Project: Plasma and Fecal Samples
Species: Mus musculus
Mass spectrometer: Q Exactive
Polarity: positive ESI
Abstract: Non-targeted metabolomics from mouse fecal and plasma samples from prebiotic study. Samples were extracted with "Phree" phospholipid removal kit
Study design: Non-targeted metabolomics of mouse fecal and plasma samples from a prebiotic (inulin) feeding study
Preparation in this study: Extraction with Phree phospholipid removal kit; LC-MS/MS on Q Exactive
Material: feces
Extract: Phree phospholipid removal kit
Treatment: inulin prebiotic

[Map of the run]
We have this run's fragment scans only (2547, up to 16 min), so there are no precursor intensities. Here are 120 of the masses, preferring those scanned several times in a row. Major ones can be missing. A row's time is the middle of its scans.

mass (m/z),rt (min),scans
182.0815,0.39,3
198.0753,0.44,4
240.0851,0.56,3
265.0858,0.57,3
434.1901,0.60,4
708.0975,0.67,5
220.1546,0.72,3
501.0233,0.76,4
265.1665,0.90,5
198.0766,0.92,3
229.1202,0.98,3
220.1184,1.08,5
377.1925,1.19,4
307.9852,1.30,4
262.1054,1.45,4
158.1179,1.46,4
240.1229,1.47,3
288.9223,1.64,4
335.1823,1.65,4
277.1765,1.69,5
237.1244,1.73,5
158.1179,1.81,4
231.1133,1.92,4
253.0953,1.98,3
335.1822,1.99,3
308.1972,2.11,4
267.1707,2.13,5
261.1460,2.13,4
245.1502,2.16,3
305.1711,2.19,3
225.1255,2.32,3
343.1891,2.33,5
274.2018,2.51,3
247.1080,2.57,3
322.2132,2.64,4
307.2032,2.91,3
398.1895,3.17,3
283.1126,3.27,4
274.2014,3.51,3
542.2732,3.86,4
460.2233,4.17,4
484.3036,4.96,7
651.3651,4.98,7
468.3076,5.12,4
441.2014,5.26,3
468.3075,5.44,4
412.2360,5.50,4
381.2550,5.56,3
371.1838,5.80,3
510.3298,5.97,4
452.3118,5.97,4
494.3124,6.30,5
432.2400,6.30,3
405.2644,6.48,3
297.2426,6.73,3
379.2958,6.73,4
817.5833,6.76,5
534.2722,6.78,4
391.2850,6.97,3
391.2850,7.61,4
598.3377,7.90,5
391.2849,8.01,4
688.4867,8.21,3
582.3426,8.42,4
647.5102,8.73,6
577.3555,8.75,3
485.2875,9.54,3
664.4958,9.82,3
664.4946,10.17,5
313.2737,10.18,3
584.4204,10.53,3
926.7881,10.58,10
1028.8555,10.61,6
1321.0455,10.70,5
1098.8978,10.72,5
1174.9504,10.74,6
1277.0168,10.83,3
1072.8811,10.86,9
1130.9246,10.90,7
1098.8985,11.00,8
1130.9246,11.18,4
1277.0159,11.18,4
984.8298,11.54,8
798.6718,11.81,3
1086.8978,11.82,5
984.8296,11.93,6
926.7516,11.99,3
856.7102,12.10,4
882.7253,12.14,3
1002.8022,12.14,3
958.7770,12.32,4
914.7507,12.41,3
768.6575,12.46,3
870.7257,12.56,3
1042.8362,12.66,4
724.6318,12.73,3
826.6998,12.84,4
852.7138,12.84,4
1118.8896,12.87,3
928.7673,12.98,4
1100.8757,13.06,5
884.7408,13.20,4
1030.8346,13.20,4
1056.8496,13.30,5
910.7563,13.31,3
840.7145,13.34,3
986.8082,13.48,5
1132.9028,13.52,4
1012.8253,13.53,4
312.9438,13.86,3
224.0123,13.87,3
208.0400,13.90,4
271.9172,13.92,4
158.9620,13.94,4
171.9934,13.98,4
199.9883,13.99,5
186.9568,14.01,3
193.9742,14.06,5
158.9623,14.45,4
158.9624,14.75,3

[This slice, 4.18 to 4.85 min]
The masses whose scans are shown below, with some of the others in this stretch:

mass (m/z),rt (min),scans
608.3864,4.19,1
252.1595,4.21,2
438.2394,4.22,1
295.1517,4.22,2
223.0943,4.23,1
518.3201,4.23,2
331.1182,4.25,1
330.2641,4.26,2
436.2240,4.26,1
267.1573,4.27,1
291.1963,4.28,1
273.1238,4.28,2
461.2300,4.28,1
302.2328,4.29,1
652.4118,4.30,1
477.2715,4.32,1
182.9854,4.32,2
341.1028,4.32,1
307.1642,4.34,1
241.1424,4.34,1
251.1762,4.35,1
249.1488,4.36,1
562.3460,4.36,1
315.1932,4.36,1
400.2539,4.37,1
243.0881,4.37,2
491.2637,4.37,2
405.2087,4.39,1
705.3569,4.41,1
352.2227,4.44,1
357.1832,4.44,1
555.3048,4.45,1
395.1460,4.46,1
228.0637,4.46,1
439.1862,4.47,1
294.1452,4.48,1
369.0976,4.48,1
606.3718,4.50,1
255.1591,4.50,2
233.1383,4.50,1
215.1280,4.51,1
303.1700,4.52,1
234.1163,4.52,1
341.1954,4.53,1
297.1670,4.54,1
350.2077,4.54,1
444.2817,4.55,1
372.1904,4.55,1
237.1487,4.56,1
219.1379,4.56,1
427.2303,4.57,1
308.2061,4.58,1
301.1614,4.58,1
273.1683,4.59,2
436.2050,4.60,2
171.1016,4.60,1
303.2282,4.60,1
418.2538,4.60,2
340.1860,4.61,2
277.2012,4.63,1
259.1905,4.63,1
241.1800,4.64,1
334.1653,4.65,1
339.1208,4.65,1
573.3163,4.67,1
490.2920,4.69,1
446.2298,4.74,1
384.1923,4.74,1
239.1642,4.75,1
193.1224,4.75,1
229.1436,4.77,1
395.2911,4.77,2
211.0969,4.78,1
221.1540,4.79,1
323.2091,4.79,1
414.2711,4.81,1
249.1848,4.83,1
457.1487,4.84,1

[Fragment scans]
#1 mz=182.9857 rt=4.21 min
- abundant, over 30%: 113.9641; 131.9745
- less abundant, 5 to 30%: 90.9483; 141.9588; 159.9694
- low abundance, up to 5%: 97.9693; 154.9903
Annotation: Reads as inorganic or metal-containing ion.

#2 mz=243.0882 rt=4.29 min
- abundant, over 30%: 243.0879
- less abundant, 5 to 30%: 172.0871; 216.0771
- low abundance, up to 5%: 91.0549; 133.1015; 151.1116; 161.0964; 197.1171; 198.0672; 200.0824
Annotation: [M+H]+ of C12H10N4O2: lumichrome, Cc1cc2nc3[nH]c(=O)[nH]c(=O)c3nc2cc1C, or an isomer much like it. Likely class: Pteridines and derivatives.
Chance of each structure for C12H10N4O2 [M+H]+: lumichrome, Cc1cc2nc3[nH]c(=O)[nH]c(=O)c3nc2cc1C (37%) | 8,9-dimethyl-1H-pyrimido[5,4-c]cinnoline-2,4-dione, Cc1cc2nnc3c(=O)[nH]c(=O)[nH]c3c2cc1C (5%) | not listed (58%)
Peaks: 243.0879 precursor | 216.0771 C11H10N3O2+ (HCN lost) | 200.0824 C11H10N3O+ (HNCO lost) | 198.0672 C11H8N3O+ (CH3NO lost) | 172.0871 C10H10N3+ (C2HNO2 lost) | 91.0549 C7H7+

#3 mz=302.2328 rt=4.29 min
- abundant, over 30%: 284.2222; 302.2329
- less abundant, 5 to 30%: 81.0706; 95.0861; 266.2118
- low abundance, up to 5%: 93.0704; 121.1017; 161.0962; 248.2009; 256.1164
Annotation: Ion C16H32NO4+, likely [M+H]+ of C16H31NO4; structure open.
Chance of each structure for C16H31NO4 [M+H]+: CC1NC(CCCCCCCC(O)CC(=O)O)CCC1O (in silico) (18%) | not listed (82%)
Peaks: 302.2329 precursor | 284.2222 C16H30NO3+ (H2O lost) | 266.2118 C16H28NO2+ (2 H2O lost) | 248.2009 C16H26NO+ (3 H2O lost) | 161.0962 C11H13O+ | 121.1017 C9H13+ | 95.0861 C7H11+ | 93.0704 C7H9+ | 81.0706 C6H9+

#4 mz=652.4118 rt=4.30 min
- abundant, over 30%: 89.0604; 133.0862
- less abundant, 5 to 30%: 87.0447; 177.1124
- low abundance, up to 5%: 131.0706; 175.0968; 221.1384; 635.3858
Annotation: C28H58O15, [M+NH4]+: HO-PEG14-OH or an isomer (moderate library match). OCCOCCOCCOCCOCCOCCOCCOCCOCCOCCOCCOCCOCCOCCO.
Peaks: 635.3858 C28H59O15+ (NH3 lost) | 221.1384 C10H21O5+ | 177.1124 C8H17O4+ | 175.0968 C8H15O4+ | 133.0862 C6H13O3+ | 131.0706 C6H11O3+ | 89.0604 C4H9O2+ | 87.0447 C4H7O2+

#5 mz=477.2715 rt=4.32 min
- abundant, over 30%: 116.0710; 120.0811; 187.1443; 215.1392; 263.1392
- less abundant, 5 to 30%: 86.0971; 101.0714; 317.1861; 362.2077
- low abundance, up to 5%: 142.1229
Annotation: Ion C24H37N4O6+, likely [M+H]+ of C24H36N4O6; structure open. Likely class: Polypeptides.
Chance of each structure for C24H36N4O6 [M+H]+: CCC(C)C(NC(=O)C(N)C(C)O)C(=O)NC(Cc1ccccc1)C(=O)N1CCCC1C(=O)O (in silico) (19%) | CC(C)CC(NC(=O)C(N)C(C)O)C(=O)NC(Cc1ccccc1)C(=O)N1CCCC1C(=O)O (in silico) (3%) | not listed (78%)
Peaks: 362.2077 C19H28N3O4+ | 317.1861 C18H25N2O3+ | 263.1392 C14H19N2O3+ | 215.1392 C10H19N2O3+ | 187.1443 C9H19N2O2+ | 120.0811 C8H10N+ | 116.0710 C5H10NO2+ | 101.0714 C4H9N2O+ | 86.0971 C5H12N+

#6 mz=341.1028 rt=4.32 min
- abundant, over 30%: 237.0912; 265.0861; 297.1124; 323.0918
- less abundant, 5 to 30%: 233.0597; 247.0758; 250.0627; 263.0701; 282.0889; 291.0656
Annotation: Ion C19H17O6+, likely [M+H]+ of C19H16O6; structure open.
Peaks: 323.0918 C19H15O5+ (H2O lost) | 297.1124 C18H17O4+ (CO2 lost) | 291.0656 C18H11O4+ | 265.0861 C17H13O3+ (C2H4O3 lost) | 263.0701 C17H11O3+ (C2H6O3 lost) | 247.0758 C17H11O2+ (C2H6O4 lost) | 237.0912 C16H13O2+ | 233.0597 C16H9O2+

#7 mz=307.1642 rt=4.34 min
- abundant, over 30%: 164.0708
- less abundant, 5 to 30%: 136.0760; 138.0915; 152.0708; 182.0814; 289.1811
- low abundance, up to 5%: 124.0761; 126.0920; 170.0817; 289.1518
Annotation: Ion formula C16H23N2O4+; adduct and structure open.
Peaks: 182.0814 C9H12NO3+ | 164.0708 C9H10NO2+ | 152.0708 C8H10NO2+ | 138.0915 C8H12NO+ | 136.0760 C8H10NO+

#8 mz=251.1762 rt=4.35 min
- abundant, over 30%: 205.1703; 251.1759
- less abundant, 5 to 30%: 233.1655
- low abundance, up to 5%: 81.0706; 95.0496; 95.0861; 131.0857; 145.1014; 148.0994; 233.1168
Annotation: Ion formula C14H23N2O2+; adduct and structure open.
Peaks: 251.1759 precursor | 233.1655 C14H21N2O+ (H2O lost) | 205.1703 C13H21N2+ (CH2O2 lost) | 145.1014 C11H13+ | 131.0857 C10H11+ | 95.0861 C7H11+ | 81.0706 C6H9+

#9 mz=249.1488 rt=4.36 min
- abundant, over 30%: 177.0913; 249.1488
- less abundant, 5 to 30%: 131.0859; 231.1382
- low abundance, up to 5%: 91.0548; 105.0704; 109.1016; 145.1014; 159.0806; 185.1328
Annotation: Ion formula C15H21O3+; adduct and structure open.
Peaks: 249.1488 precursor | 231.1382 C15H19O2+ (H2O lost) | 185.1328 C14H17+ (CH2O2 + H2O lost) | 177.0913 C11H13O2+ (C4H8O lost) | 159.0806 C11H11O+ (C4H10O2 lost) | 145.1014 C11H13+ | 131.0859 C10H11+ | 109.1016 C8H13+ | 105.0704 C8H9+ | 91.0548 C7H7+

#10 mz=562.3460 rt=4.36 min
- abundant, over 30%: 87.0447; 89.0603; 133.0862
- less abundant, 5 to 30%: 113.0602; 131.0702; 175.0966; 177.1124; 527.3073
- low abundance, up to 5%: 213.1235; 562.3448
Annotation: Level 3: related to the [M+NH4]+ ion of undecaethylene glycol, OCCOCCOCCOCCOCCOCCOCCOCCOCCOCCOCCO, with +C2H2O (+42.0106 Da). (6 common, 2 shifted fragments) So [M+NH4]+ of C24H48O13. The formula is firmer than the structure.
Peaks: 562.3448 precursor | 177.1124 C8H17O4+ | 175.0966 C8H15O4+ | 133.0862 C6H13O3+ | 131.0702 C6H11O3+ | 89.0603 C4H9O2+ | 87.0447 C4H7O2+

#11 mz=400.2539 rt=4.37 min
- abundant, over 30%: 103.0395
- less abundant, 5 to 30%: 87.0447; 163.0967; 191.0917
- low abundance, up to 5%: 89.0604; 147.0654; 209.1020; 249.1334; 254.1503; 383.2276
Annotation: Ion C17H38NO9+, likely [M+NH4]+ of C17H34O9; structure open.
Peaks: 191.0917 C8H15O5+ | 163.0967 C7H15O4+ | 147.0654 C6H11O4+ | 103.0395 C4H7O3+ | 87.0447 C4H7O2+

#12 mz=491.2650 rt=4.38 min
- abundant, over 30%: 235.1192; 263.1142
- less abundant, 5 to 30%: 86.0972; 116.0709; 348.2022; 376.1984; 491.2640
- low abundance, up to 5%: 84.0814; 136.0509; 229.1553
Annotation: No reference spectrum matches. Formula: undetermined. Low-mass fragments fit 116.0709 C5H10NO2+, 86.0972 C5H12N+.

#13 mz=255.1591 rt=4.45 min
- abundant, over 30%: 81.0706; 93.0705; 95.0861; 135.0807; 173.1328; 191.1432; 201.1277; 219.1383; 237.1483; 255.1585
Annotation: Ion formula C14H23O4+; adduct and structure open.
Peaks: 255.1585 precursor | 237.1483 C14H21O3+ (H2O lost) | 219.1383 C14H19O2+ (2 H2O lost) | 201.1277 C14H17O+ (3 H2O lost) | 191.1432 C13H19O+ (CH2O2 + H2O lost) | 173.1328 C13H17+ | 135.0807 C9H11O+ | 95.0861 C7H11+ | 93.0705 C7H9+ | 81.0706 C6H9+

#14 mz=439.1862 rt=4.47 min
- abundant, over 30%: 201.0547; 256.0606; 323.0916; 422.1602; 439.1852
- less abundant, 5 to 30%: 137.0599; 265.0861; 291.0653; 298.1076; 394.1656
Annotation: Ion formula C24H27N2O6+; adduct and structure open.
Peaks: 439.1852 precursor | 422.1602 C24H24NO6+ (NH3 lost) | 394.1656 C23H24NO5+ (CH3NO lost) | 323.0916 C19H15O5+ | 298.1076 C17H16NO4+ | 291.0653 C18H11O4+ | 265.0861 C17H13O3+ | 256.0606 C14H10NO4+ | 201.0547 C12H9O3+ | 137.0599 C8H9O2+

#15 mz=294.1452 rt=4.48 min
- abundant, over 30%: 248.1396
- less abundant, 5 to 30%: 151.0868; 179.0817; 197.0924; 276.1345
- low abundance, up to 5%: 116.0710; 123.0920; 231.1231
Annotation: Formula C14H19N3O4 ([M+H]+), rings plus double bonds: 7. No structure assigned.
Peaks: 276.1345 C14H18N3O3+ (H2O lost) | 248.1396 C13H18N3O2+ (CH2O2 lost) | 197.0924 C9H13N2O3+ (C5H7NO lost) | 179.0817 C9H11N2O2+ | 151.0868 C8H11N2O+ | 123.0920 C7H11N2+

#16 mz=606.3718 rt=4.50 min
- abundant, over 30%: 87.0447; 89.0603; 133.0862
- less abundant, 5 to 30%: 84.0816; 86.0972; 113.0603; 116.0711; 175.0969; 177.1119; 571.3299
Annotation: Ion C26H56NO14+, likely [M+NH4]+ of C26H52O14; structure open.
Chance of each structure for C26H52O14 [M+NH4]+: COC(=O)CCOCCOCCOCCOCCOCCOCCOCCOCCOCCOCCOCCO (27%) | OCCOCCOCCOCCOCCOCCOC=COCCOCCOCCOCCOCCOCCO (in silico) (4%) | CC(=O)OCCOCCOCCOCCOCCOCCOCCOCCOCCOCCOCCOCCO (in silico) (3%) | not listed (66%)
Peaks: 177.1119 C8H17O4+ | 175.0969 C8H15O4+ | 133.0862 C6H13O3+ | 113.0603 C6H9O2+ | 89.0603 C4H9O2+ | 87.0447 C4H7O2+

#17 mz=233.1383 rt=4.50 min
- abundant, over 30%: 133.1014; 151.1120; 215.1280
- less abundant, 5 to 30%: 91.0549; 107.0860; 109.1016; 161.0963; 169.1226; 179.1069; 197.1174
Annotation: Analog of Hydroxysebacic acid (O=C(O)CCCCCCC(O)CC(=O)O); mass difference +14.0157, +CH2. (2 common, 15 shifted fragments) So [M+H]+ of C11H20O5. Suggests one more CH2 (methylated form or homolog). The link is tentative.
Peaks: 215.1280 C11H19O4+ (H2O lost) | 197.1174 C11H17O3+ (2 H2O lost) | 179.1069 C11H15O2+ (3 H2O lost) | 169.1226 C10H17O2+ (CH2O2 + H2O lost) | 161.0963 C11H13O+ | 151.1120 C10H15O+ | 133.1014 C10H13+ | 109.1016 C8H13+ | 107.0860 C8H11+ | 91.0549 C7H7+

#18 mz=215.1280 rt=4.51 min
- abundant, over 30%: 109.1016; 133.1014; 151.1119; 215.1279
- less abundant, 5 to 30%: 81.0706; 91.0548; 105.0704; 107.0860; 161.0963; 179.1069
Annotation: Elutes with scan 17, and together they fit one molecule, C11H20O5, as [M+H]+ there and [M+H-H2O]+ here. From this scan alone: Formula C11H18O4, ion [M+H]+. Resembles 2-Undecenedioic acid (O=C(O)C=CCCCCCCCC(=O)O) but not peak for peak; possibly an isomer. Lipid shorthand: FA 11:2;O2. Class: Lipids and lipid-like molecules / Fatty Acyls.
Peaks: 215.1279 precursor | 151.1119 C10H15O+ (CH2O2 + H2O lost) | 133.1014 C10H13+ | 109.1016 C8H13+ | 107.0860 C8H11+ | 105.0704 C8H9+ | 91.0548 C7H7+ | 81.0706 C6H9+

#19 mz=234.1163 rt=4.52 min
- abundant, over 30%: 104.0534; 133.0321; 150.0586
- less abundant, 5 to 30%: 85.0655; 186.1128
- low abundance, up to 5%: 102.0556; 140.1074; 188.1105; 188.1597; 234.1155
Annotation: Ion C10H20NO3S+, likely [M+H]+ of C10H19NO3S; structure open. Likely class: Carboxylic acids and derivatives.
Peaks: 234.1155 precursor | 188.1105 C9H18NOS+ (CH2O2 lost) | 186.1128 C9H16NO3+ (CH4S lost) | 150.0586 C5H12NO2S+ (C5H8O lost) | 133.0321 C5H9O2S+ | 104.0534 C4H10NS+ | 102.0556 C4H8NO2+ | 85.0655 C5H9O+

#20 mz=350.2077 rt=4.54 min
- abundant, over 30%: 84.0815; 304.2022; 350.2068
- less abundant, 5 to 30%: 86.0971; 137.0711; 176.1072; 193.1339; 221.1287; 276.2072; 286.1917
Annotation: Tentative composition C18H28N3O4+.
Peaks: 350.2068 precursor | 304.2022 C17H26N3O2+ (CH2O2 lost) | 286.1917 C17H24N3O+ (CH2O2 + H2O lost) | 276.2072 C16H26N3O+ (C2H2O3 lost) | 221.1287 C12H17N2O2+ | 193.1339 C11H17N2O+ | 176.1072 C11H14NO+ | 137.0711 C7H9N2O+ | 86.0971 C5H12N+ | 84.0815 C5H10N+

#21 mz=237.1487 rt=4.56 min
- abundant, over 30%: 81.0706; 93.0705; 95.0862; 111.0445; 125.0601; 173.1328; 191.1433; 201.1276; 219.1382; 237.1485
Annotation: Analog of Rupestonic acid (C=C(C(=O)O)C1CCC(C)C2CC(=O)C(C)=C2C1); mass difference -12.0000, -C. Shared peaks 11, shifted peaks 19. That gives C14H20O3 ([M+H]+). The scaffold is a hypothesis.
Peaks: 237.1485 precursor | 219.1382 C14H19O2+ (H2O lost) | 201.1276 C14H17O+ (2 H2O lost) | 191.1433 C13H19O+ (CH2O2 lost) | 173.1328 C13H17+ (CH2O2 + H2O lost) | 111.0445 C6H7O2+ | 95.0862 C7H11+ | 93.0705 C7H9+ | 81.0706 C6H9+

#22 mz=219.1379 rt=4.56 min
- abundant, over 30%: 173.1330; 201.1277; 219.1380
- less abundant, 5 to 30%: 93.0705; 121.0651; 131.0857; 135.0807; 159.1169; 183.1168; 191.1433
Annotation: Elutes with scan 21, and together they fit one molecule, C14H20O3, as [M+H]+ there and [M+H-H2O]+ here. That would make the ion C14H19O2+.
Peaks: 219.1380 precursor | 201.1277 C14H17O+ (H2O lost) | 191.1433 C13H19O+ (CO lost) | 183.1168 C14H15+ (2 H2O lost) | 173.1330 C13H17+ (CH2O2 lost) | 159.1169 C12H15+ (C2H4O2 lost) | 135.0807 C9H11O+ (C5H8O lost) | 131.0857 C10H11+ (C4H8O2 lost) | 121.0651 C8H9O+ (C6H10O lost) | 93.0705 C7H9+

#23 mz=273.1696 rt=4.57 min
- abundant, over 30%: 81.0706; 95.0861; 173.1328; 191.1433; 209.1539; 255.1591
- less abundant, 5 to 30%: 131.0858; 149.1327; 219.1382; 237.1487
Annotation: Ion C14H25O5+, likely [M+H]+ of C14H24O5; structure open.
Peaks: 255.1591 C14H23O4+ (H2O lost) | 237.1487 C14H21O3+ (2 H2O lost) | 219.1382 C14H19O2+ (3 H2O lost) | 209.1539 C13H21O2+ (CH2O2 + H2O lost) | 191.1433 C13H19O+ | 173.1328 C13H17+ | 149.1327 C11H17+ | 131.0858 C10H11+ | 95.0861 C7H11+ | 81.0706 C6H9+

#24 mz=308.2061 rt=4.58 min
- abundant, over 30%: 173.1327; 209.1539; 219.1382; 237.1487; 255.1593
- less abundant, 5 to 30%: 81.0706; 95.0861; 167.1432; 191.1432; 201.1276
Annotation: Ion C14H30NO6+, likely [M+NH4]+ of C14H26O6; structure open.
Peaks: 255.1593 C14H23O4+ (2 H2O + NH3 lost) | 237.1487 C14H21O3+ | 219.1382 C14H19O2+ | 209.1539 C13H21O2+ | 191.1432 C13H19O+ | 173.1327 C13H17+ | 167.1432 C11H19O+ | 95.0861 C7H11+ | 81.0706 C6H9+

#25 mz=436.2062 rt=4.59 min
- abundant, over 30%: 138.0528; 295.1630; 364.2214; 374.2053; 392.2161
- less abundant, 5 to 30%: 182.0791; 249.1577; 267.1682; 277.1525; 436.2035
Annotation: Tentative composition C19H31N3NaO7+. Another ion of the same compound would help confirm this.
Peaks: 436.2035 precursor | 392.2161 C18H31N3NaO5+ (CO2 lost) | 374.2053 C18H29N3NaO4+ (CH2O3 lost) | 364.2214 C17H31N3NaO4+ (C2O3 lost) | 295.1630 C13H24N2NaO4+ | 277.1525 C13H22N2NaO3+ | 267.1682 C12H24N2NaO3+ | 249.1577 C12H22N2NaO2+ | 182.0791 C7H13NNaO3+ | 138.0528 C5H9NNaO2+

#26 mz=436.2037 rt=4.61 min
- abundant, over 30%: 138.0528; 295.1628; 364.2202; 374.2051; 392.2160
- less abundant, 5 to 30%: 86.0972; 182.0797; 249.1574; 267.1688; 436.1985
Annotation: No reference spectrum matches. Formula: undetermined. Low-mass fragments fit 86.0972 C5H12N+.

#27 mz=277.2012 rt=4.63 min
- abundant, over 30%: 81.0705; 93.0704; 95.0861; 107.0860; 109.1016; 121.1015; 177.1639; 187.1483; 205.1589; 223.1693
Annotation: Ion C14H29O5+, likely [M+H]+ of C14H28O5; structure open.
Peaks: 223.1693 C14H23O2+ (3 H2O lost) | 205.1589 C14H21O+ | 187.1483 C14H19+ | 177.1639 C13H21+ | 121.1015 C9H13+ | 109.1016 C8H13+ | 107.0860 C8H11+ | 95.0861 C7H11+ | 93.0704 C7H9+ | 81.0705 C6H9+

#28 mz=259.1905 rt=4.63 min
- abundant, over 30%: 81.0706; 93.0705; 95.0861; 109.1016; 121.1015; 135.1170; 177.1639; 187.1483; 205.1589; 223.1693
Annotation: Comes out with scan 27, and the two masses fit one molecule, C14H28O5, as [M+H]+ there and [M+H-H2O]+ here. That would make the ion C14H27O4+.
Peaks: 223.1693 C14H23O2+ (2 H2O lost) | 205.1589 C14H21O+ (3 H2O lost) | 187.1483 C14H19+ | 177.1639 C13H21+ | 135.1170 C10H15+ | 121.1015 C9H13+ | 109.1016 C8H13+ | 95.0861 C7H11+ | 93.0705 C7H9+ | 81.0706 C6H9+

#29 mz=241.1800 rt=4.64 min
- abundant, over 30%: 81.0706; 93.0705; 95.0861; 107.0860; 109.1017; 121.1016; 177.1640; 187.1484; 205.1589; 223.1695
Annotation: Appears at about the same time as scan 27, and the two masses fit one molecule, C14H28O5, as [M+H]+ there and [M+H-2H2O]+ here. The ion is then C14H25O3+.
Peaks: 223.1695 C14H23O2+ (H2O lost) | 205.1589 C14H21O+ (2 H2O lost) | 187.1484 C14H19+ (3 H2O lost) | 177.1640 C13H21+ (CH2O2 + H2O lost) | 121.1016 C9H13+ | 109.1017 C8H13+ | 107.0860 C8H11+ | 95.0861 C7H11+ | 93.0705 C7H9+ | 81.0706 C6H9+

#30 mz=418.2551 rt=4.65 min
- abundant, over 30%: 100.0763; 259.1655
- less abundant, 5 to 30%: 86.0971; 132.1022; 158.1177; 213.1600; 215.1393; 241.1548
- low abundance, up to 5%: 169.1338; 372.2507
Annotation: Tentative composition C19H36N3O7+.
Peaks: 372.2507 C18H34N3O5+ (CH2O2 lost) | 259.1655 C12H23N2O4+ | 241.1548 C12H21N2O3+ | 215.1393 C10H19N2O3+ | 213.1600 C11H21N2O2+ | 169.1338 C9H17N2O+ | 158.1177 C8H16NO2+ | 132.1022 C6H14NO2+ | 100.0763 C5H10NO+ | 86.0971 C5H12N+

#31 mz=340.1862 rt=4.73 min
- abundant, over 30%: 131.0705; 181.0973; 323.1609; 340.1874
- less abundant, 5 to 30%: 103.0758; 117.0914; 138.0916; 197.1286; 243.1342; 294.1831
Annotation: Tentative composition C16H26N3O5+. This scan alone may not settle the call.
Peaks: 340.1874 precursor | 323.1609 C16H23N2O5+ (NH3 lost) | 294.1831 C15H24N3O3+ (CH2O2 lost) | 243.1342 C11H19N2O4+ (C5H7NO lost) | 197.1286 C10H17N2O2+ | 181.0973 C9H13N2O2+ | 138.0916 C8H12NO+ | 131.0705 C6H11O3+ | 117.0914 C6H13O2+ | 103.0758 C5H11O2+

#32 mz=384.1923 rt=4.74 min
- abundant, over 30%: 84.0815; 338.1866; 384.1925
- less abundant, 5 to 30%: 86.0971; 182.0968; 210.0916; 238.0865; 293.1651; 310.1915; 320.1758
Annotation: Formula only (level 4): C21H25N3O4, [M+H]+.
Peaks: 384.1925 precursor | 338.1866 C20H24N3O2+ (CH2O2 lost) | 320.1758 C20H22N3O+ (CH2O2 + H2O lost) | 310.1915 C19H24N3O+ (C2H2O3 lost) | 293.1651 C19H21N2O+ (C2H5NO3 lost) | 238.0865 C15H12NO2+ | 210.0916 C14H12NO+ | 182.0968 C13H12N+ | 86.0971 C5H12N+ | 84.0815 C5H10N+

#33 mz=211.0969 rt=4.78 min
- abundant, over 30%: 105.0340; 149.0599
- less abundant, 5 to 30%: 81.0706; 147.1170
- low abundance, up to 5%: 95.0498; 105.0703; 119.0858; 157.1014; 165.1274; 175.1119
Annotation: Tentatively 2-(2-Hydroxyethoxy)ethyl benzoate, O=C(OCCOCCO)c1ccccc1 (C11H14O4, [M+H]+). Likely class: Benzene and substituted derivatives.
Chance of each structure for C11H14O4 [M+H]+: 2-(2-Hydroxyethoxy)ethyl benzoate, O=C(OCCOCCO)c1ccccc1 (55%) | not listed (45%)
Peaks: 149.0599 C9H9O2+ (C2H6O2 lost) | 119.0858 C9H11+ (C2H4O4 lost) | 105.0703 C8H9+ | 105.0340 C7H5O+ | 81.0706 C6H9+

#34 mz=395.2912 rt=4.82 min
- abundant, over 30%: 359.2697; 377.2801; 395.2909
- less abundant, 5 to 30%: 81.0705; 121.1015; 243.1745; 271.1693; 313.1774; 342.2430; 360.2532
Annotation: Ion C22H39N2O4+, likely [M+H]+ of C22H38N2O4; structure open.
Peaks: 395.2909 precursor | 377.2801 C22H37N2O3+ (H2O lost) | 360.2532 C22H34NO3+ (H2O + NH3 lost) | 359.2697 C22H35N2O2+ (2 H2O lost) | 342.2430 C22H32NO2+ (2 H2O + NH3 lost) | 121.1015 C9H13+ | 81.0705 C6H9+

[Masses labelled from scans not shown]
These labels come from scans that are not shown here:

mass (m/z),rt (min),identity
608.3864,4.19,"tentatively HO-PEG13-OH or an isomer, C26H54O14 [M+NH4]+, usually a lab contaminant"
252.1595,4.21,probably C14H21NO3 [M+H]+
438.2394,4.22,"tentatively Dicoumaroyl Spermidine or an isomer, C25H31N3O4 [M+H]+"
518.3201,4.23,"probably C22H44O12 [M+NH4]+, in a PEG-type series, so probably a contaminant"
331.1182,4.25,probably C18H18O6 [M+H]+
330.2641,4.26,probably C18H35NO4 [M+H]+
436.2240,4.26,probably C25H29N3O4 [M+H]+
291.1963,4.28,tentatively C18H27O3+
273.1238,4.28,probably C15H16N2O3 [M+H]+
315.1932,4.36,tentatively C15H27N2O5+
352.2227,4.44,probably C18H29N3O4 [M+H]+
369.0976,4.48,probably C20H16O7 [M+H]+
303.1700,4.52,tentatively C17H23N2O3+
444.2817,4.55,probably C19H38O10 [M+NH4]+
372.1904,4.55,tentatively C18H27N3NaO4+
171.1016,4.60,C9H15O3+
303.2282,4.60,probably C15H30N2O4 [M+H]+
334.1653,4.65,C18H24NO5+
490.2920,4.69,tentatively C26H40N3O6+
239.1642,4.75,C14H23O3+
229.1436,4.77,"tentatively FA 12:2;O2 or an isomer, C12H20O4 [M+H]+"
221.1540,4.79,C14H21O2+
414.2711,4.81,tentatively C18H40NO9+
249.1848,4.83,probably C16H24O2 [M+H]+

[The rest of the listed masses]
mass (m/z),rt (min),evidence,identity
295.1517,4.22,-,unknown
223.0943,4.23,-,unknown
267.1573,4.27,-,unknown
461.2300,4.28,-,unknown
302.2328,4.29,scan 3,probably C16H31NO4 [M+H]+
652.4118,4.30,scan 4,"tentatively HO-PEG14-OH or an isomer, C28H58O15 [M+NH4]+, usually a lab contaminant"
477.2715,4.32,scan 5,probably C24H36N4O6 [M+H]+
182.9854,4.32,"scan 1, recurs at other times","probably an inorganic or metal-containing ion (perhaps background, or a peak's tail)"
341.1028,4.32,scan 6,probably C19H16O6 [M+H]+
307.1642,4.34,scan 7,C16H23N2O4+
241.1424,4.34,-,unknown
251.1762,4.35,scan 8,C14H23N2O2+
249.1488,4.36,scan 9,C15H21O3+
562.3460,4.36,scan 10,"probably C24H48O13 [M+NH4]+, in a PEG-type series, so probably a contaminant"
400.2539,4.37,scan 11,probably C17H34O9 [M+NH4]+
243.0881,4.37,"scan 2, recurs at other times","lumichrome or an isomer, C12H10N4O2 [M+H]+ (perhaps background, or a peak's tail)"
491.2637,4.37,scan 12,unknown
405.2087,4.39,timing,probably [M+Na]+ of the molecule that gives 400.2539 (C17H34O9)
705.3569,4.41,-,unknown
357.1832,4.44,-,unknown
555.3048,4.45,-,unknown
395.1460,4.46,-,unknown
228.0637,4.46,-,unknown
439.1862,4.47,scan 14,C24H27N2O6+
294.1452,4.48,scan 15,probably C14H19N3O4 [M+H]+
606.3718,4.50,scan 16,"probably C26H52O14 [M+NH4]+, in a PEG-type series, so probably a contaminant"
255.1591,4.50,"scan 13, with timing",probably [M+H-2H2O]+ of the molecule that gives 308.2061 (C14H26O6)
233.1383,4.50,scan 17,probably C11H20O5 [M+H]+
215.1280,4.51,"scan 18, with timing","tentatively 2-Undecenedioic acid or an isomer, C11H18O4 [M+H]+, though it may just be [M+H-H2O]+ of the molecule that gives 233.1383 (C11H20O5)"
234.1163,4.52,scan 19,probably C10H19NO3S [M+H]+
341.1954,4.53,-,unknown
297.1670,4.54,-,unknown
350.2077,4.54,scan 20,tentatively C18H28N3O4+
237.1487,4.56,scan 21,probably C14H20O3 [M+H]+
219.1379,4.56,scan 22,C14H19O2+
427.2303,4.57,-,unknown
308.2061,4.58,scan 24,probably C14H26O6 [M+NH4]+
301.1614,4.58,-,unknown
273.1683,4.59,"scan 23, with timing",probably [M+H-H2O]+ of the molecule that gives 308.2061 (C14H26O6)
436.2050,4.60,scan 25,tentatively C19H31N3NaO7+
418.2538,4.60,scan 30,tentatively C19H36N3O7+
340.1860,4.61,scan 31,tentatively C16H26N3O5+
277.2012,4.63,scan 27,probably C14H28O5 [M+H]+
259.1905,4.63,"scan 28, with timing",probably [M+H-H2O]+ of the molecule that gives 277.2012 (C14H28O5)
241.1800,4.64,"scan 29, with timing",probably [M+H-2H2O]+ of the molecule that gives 277.2012 (C14H28O5)
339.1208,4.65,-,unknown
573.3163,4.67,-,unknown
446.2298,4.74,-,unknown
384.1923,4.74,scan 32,probably C21H25N3O4 [M+H]+
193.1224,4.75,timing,probably [M+H-2H2O]+ of the molecule that gives 229.1436 (tentatively FA 12:2;O2 or an isomer)
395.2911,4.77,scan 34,probably C22H38N2O4 [M+H]+
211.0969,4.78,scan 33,"tentatively 2-(2-Hydroxyethoxy)ethyl benzoate, C11H14O4 [M+H]+, usually a lab contaminant"
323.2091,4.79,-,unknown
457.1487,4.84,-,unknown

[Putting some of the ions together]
- At 4.37 min, 2 masses probably come from one molecule, C17H34O9: 400.2539 [M+NH4]+ and 405.2087 [M+Na]+.
- At 4.58 min, 3 masses probably come from one molecule, C14H26O6: 308.2061 [M+NH4]+, 273.1683 [M+H-H2O]+ and 255.1591 [M+H-2H2O]+.
- At 4.63 min, 3 masses probably come from one molecule, C14H28O5: 277.2012 [M+H]+, 259.1905 [M+H-H2O]+ and 241.1800 [M+H-2H2O]+.
- At 4.77 min, 2 masses probably come from one molecule, tentatively FA 12:2;O2 or an isomer (C12H20O4): 229.1436 [M+H]+ and 193.1224 [M+H-2H2O]+.